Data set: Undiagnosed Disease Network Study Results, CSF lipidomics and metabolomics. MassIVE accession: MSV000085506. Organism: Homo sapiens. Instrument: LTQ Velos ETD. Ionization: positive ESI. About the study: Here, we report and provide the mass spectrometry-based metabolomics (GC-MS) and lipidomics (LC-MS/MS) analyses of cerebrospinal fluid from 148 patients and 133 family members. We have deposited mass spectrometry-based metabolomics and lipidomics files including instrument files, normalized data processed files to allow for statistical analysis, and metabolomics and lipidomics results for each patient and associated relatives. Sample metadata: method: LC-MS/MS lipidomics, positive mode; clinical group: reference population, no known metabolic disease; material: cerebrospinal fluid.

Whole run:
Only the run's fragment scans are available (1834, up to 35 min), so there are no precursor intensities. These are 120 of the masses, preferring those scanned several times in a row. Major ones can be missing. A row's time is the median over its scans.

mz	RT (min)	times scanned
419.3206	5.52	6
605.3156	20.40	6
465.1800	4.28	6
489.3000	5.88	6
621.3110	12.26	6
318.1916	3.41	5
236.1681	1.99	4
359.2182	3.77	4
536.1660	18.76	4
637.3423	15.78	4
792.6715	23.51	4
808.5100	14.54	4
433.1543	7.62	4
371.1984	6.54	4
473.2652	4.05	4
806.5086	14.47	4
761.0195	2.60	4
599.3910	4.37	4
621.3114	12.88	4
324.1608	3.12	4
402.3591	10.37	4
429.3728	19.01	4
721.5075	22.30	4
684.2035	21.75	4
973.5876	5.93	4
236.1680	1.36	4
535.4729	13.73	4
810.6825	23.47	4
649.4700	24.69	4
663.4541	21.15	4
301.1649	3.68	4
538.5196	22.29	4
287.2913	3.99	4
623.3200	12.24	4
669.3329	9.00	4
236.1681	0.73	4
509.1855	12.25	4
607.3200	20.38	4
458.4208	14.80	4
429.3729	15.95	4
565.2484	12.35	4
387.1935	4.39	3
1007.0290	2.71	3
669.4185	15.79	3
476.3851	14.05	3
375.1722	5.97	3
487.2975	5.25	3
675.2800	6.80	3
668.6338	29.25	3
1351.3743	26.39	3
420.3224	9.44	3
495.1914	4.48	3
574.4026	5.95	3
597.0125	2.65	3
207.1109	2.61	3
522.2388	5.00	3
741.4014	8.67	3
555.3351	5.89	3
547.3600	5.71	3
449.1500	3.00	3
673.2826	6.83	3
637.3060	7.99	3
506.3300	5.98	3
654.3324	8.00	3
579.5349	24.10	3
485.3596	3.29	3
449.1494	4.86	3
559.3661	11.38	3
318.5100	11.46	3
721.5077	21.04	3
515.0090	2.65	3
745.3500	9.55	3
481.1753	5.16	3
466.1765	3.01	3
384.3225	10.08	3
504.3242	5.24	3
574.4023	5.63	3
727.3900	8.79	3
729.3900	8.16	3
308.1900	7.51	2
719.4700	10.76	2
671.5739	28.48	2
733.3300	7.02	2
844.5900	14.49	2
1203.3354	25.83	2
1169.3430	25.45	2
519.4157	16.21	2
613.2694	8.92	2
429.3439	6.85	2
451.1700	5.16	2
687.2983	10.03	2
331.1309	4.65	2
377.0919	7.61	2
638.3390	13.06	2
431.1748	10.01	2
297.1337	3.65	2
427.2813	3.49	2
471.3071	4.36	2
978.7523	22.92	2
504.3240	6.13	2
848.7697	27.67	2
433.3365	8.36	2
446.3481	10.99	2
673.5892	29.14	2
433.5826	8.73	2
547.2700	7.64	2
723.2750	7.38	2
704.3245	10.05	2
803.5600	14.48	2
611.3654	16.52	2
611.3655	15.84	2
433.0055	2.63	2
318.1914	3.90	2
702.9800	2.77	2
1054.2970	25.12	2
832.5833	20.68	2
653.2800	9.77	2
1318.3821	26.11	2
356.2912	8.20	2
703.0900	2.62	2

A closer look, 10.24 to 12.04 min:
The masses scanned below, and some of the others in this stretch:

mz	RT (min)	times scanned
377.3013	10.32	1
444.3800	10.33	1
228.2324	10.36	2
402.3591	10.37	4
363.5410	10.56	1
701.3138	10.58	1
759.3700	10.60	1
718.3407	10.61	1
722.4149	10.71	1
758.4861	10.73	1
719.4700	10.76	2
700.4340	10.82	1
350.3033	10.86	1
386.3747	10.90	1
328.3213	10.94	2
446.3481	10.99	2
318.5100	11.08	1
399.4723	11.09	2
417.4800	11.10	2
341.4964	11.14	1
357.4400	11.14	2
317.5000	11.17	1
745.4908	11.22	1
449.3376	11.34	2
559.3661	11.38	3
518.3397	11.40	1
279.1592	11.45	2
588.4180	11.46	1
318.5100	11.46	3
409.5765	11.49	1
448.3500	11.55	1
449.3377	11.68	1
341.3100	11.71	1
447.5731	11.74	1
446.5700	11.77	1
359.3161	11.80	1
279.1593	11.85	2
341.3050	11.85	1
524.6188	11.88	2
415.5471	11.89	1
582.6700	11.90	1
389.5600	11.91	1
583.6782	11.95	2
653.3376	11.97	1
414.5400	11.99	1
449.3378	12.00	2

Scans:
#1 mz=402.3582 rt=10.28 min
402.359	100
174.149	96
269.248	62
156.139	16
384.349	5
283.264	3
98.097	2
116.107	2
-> Likely formula C23H47NO4 ([M+H]+, ion C23H48NO4+). (p = 0.98).
Peak formulas, by exact mass:
- 402.359 C23H48NO4+ (precursor)
- 384.349 C23H46NO3+ loss of H2O
- 269.248 C17H33O2+ loss of C6H15NO2
- 174.149 C9H20NO2+
- 156.139 C9H18NO+

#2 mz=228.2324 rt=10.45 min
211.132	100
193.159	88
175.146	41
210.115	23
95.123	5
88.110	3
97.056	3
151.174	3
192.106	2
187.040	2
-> Best ion formula, uncertain: C14H30NO+. A better scan would help confirm this. Much of the strong signal is not assigned to this ion.

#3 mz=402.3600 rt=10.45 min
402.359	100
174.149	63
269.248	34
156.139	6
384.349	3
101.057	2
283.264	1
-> Likely formula C23H47NO4 ([M+H]+, ion C23H48NO4+). (p = 0.98).
Peak formulas, by exact mass:
- 402.359 C23H48NO4+ (precursor)
- 384.349 C23H46NO3+ loss of H2O
- 269.248 C17H33O2+ loss of C6H15NO2
- 174.149 C9H20NO2+
- 156.139 C9H18NO+

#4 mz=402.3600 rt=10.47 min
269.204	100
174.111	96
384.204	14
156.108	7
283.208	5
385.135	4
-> Composition C23H48NO4+; not identified further. A better scan would help confirm this. Much of the strong signal is not assigned to this ion.

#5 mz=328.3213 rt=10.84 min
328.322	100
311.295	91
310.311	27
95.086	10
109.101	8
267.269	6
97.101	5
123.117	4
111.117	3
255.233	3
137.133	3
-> [M+H]+ of C20H41NO2; probably NAE 18:0, CCCCCCCCCCCCCCCCCC(=O)NCCO or a near isomer. (p = 0.70).
Peak formulas, by exact mass:
- 328.322 C20H42NO2+ (precursor)
- 311.295 C20H39O2+ loss of NH3
- 310.311 C20H40NO+ loss of H2O
- 267.269 C18H35O+ loss of C2H7NO
- 123.117 C9H15+
- 109.101 C8H13+
- 97.101 C7H13+
- 95.086 C7H11+

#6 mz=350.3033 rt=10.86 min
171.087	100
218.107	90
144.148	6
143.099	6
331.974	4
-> Appears at about the same time as scan 5, and together they fit one molecule, C20H41NO2, as [M+H]+ there and [M+Na]+ here. That would make the ion C20H41NNaO2+.

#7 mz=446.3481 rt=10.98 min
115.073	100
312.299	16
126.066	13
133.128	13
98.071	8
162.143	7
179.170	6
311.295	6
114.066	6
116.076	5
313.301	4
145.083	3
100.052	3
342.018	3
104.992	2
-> Low-mass fragments fit 126.066 C5H8N3O+, 114.066 C4H8N3O+, 98.071 C4H8N3+.

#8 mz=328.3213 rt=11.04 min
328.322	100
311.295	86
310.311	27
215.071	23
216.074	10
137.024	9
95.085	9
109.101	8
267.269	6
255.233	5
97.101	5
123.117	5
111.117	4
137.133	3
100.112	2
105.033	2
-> Tentatively NAE 18:0, CCCCCCCCCCCCCCCCCC(=O)NCCO or a related isomer (C20H41NO2, [M+H]+). (p = 0.69).
Peak formulas, by exact mass:
- 328.322 C20H42NO2+ (precursor)
- 311.295 C20H39O2+ loss of NH3
- 310.311 C20H40NO+ loss of H2O
- 267.269 C18H35O+ loss of C2H7NO
- 255.233 C16H31O2+ loss of C4H11N
- 123.117 C9H15+
- 111.117 C8H15+
- 109.101 C8H13+
- 97.101 C7H13+
- 95.085 C7H11+

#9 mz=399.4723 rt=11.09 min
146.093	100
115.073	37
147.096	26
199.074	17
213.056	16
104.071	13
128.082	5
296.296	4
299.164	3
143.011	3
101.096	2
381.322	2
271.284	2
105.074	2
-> Low-mass fragments fit 128.082 C5H10N3O+, 104.071 C4H10NO2+.

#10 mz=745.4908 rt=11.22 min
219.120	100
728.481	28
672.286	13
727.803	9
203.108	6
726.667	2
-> Best ion formula, uncertain: C44H65N4O6+. This ion alone may not settle the call.

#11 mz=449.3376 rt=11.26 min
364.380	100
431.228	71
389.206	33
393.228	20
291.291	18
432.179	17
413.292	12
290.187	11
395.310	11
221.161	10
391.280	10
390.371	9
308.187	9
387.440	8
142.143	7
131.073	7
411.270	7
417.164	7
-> Best ion formula, uncertain: C26H45N2O4+. A better scan would help confirm this. Much of the strong signal is not assigned to this ion.

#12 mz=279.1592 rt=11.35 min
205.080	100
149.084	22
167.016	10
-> Composition C16H23O4+; not identified further. A better scan would help confirm this. Much of the strong signal is not assigned to this ion.

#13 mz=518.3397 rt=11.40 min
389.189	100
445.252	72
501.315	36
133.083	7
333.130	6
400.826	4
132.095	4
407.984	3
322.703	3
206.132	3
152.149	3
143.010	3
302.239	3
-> Best ion formula, uncertain: C30H49NO4P+. This ion alone may not settle the call. (p = 0.72).
Peak formulas, by exact mass:
- 501.315 C30H46O4P+ loss of NH3
- 445.252 C26H38O4P+ loss of C4H11N
- 389.189 C22H30O4P+ loss of C8H19N

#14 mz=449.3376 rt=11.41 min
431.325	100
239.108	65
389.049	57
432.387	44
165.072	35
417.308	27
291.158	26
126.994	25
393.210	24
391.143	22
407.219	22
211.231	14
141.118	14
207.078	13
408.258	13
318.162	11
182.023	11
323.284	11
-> Best ion formula, uncertain: C26H45N2O4+. A better scan would help confirm this.

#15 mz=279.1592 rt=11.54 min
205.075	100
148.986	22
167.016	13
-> Composition C16H23O4+; not identified further. A better scan would help confirm this. Much of the strong signal is not assigned to this ion.

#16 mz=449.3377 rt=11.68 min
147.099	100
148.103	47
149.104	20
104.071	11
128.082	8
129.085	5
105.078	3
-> Best ion formula, uncertain: C26H45N2O4+. A better scan would help confirm this. Much of the strong signal is not assigned to this ion.

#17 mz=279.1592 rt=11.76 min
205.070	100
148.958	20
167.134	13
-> Best ion formula, uncertain: C16H23O4+. Much of the strong signal is not assigned to this ion.

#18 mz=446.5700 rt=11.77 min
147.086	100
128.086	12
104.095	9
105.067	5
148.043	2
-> Likely siloxane background ion. A better scan would help confirm this. (p = 0.93)

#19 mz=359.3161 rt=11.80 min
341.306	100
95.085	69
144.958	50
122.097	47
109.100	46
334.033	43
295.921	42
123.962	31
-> Tentatively the lipid MG 18:0 (C21H42O4, [M+H]+).

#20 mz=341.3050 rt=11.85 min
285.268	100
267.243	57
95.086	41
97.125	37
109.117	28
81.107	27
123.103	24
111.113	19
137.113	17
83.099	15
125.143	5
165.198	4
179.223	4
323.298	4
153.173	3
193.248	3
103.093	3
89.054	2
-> Composition C21H41O3+; not identified further. A better scan would help confirm this. Much of the strong signal is not assigned to this ion.

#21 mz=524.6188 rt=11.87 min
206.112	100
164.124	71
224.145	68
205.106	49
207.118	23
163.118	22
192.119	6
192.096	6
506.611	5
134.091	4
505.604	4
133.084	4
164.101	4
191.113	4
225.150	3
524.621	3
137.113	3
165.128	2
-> Likely inorganic or metal-containing ion. A better scan would help confirm this. (p = 0.78)

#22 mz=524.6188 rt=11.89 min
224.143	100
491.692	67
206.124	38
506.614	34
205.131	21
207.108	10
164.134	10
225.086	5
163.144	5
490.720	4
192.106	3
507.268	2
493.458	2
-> Likely inorganic or metal-containing ion. A better scan would help confirm this. (p = 0.77)

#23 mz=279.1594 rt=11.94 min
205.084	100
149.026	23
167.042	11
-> Likely formula C16H22O4 ([M+H]+, ion C16H23O4+). Much of the strong signal is not assigned to this ion.

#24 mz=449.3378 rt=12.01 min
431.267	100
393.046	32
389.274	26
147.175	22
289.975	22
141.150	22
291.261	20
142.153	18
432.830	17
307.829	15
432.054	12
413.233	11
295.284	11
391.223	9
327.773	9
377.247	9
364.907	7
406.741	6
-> Best ion formula, uncertain: C26H45N2O4+. A better scan would help confirm this. Much of the strong signal is not assigned to this ion.

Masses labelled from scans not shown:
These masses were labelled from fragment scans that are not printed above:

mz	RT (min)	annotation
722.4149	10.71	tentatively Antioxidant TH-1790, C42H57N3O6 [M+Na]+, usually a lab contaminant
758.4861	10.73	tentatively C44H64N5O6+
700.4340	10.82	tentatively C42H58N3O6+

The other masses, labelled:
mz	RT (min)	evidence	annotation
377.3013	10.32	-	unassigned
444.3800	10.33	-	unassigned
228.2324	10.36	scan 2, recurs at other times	tentatively C14H30NO+ (the spectrum may be mixed) (perhaps background, or a peak's tail)
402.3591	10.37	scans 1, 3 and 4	probably C23H47NO4 [M+H]+
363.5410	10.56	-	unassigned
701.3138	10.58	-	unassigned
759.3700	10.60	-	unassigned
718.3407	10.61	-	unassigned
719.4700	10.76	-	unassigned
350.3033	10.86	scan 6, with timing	probably [M+Na]+ of the molecule that gives 328.3213 (likely NAE 18:0 or an isomer)
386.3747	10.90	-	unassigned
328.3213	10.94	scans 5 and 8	likely NAE 18:0 or an isomer, C20H41NO2 [M+H]+
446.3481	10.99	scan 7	unassigned
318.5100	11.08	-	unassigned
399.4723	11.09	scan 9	unassigned
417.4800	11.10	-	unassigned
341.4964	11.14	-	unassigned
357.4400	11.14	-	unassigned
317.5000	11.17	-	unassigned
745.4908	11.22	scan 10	tentatively C44H65N4O6+
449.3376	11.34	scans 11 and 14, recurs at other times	tentatively C26H45N2O4+ (the spectrum may be mixed) (perhaps background, or a peak's tail)
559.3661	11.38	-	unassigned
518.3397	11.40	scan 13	tentatively C30H49NO4P+
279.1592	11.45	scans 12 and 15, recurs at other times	probably C16H23O4+ (the spectrum may be mixed) (perhaps background, or a peak's tail)
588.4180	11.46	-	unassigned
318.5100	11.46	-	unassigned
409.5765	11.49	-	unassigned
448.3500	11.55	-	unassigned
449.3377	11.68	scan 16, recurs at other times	tentatively C26H45N2O4+ (the spectrum may be mixed) (perhaps background, or a peak's tail)
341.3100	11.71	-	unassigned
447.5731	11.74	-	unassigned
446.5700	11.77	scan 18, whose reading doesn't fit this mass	unassigned
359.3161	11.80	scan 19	tentatively MG 18:0, C21H42O4 [M+H]+
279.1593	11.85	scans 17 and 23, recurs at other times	probably C16H22O4 [M+H]+ (the spectrum may be mixed) (perhaps background, or a peak's tail)
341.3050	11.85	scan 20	probably C21H41O3+ (the spectrum may be mixed)
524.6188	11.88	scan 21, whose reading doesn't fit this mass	unassigned
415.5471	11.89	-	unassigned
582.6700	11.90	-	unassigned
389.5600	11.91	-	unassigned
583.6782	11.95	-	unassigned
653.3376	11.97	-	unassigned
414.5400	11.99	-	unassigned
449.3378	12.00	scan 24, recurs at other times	tentatively C26H45N2O4+ (the spectrum may be mixed) (perhaps background, or a peak's tail)

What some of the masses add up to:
- At 10.94 min, 2 masses probably come from one molecule, likely NAE 18:0 or an isomer (C20H41NO2): 328.3213 [M+H]+ and 350.3033 [M+Na]+.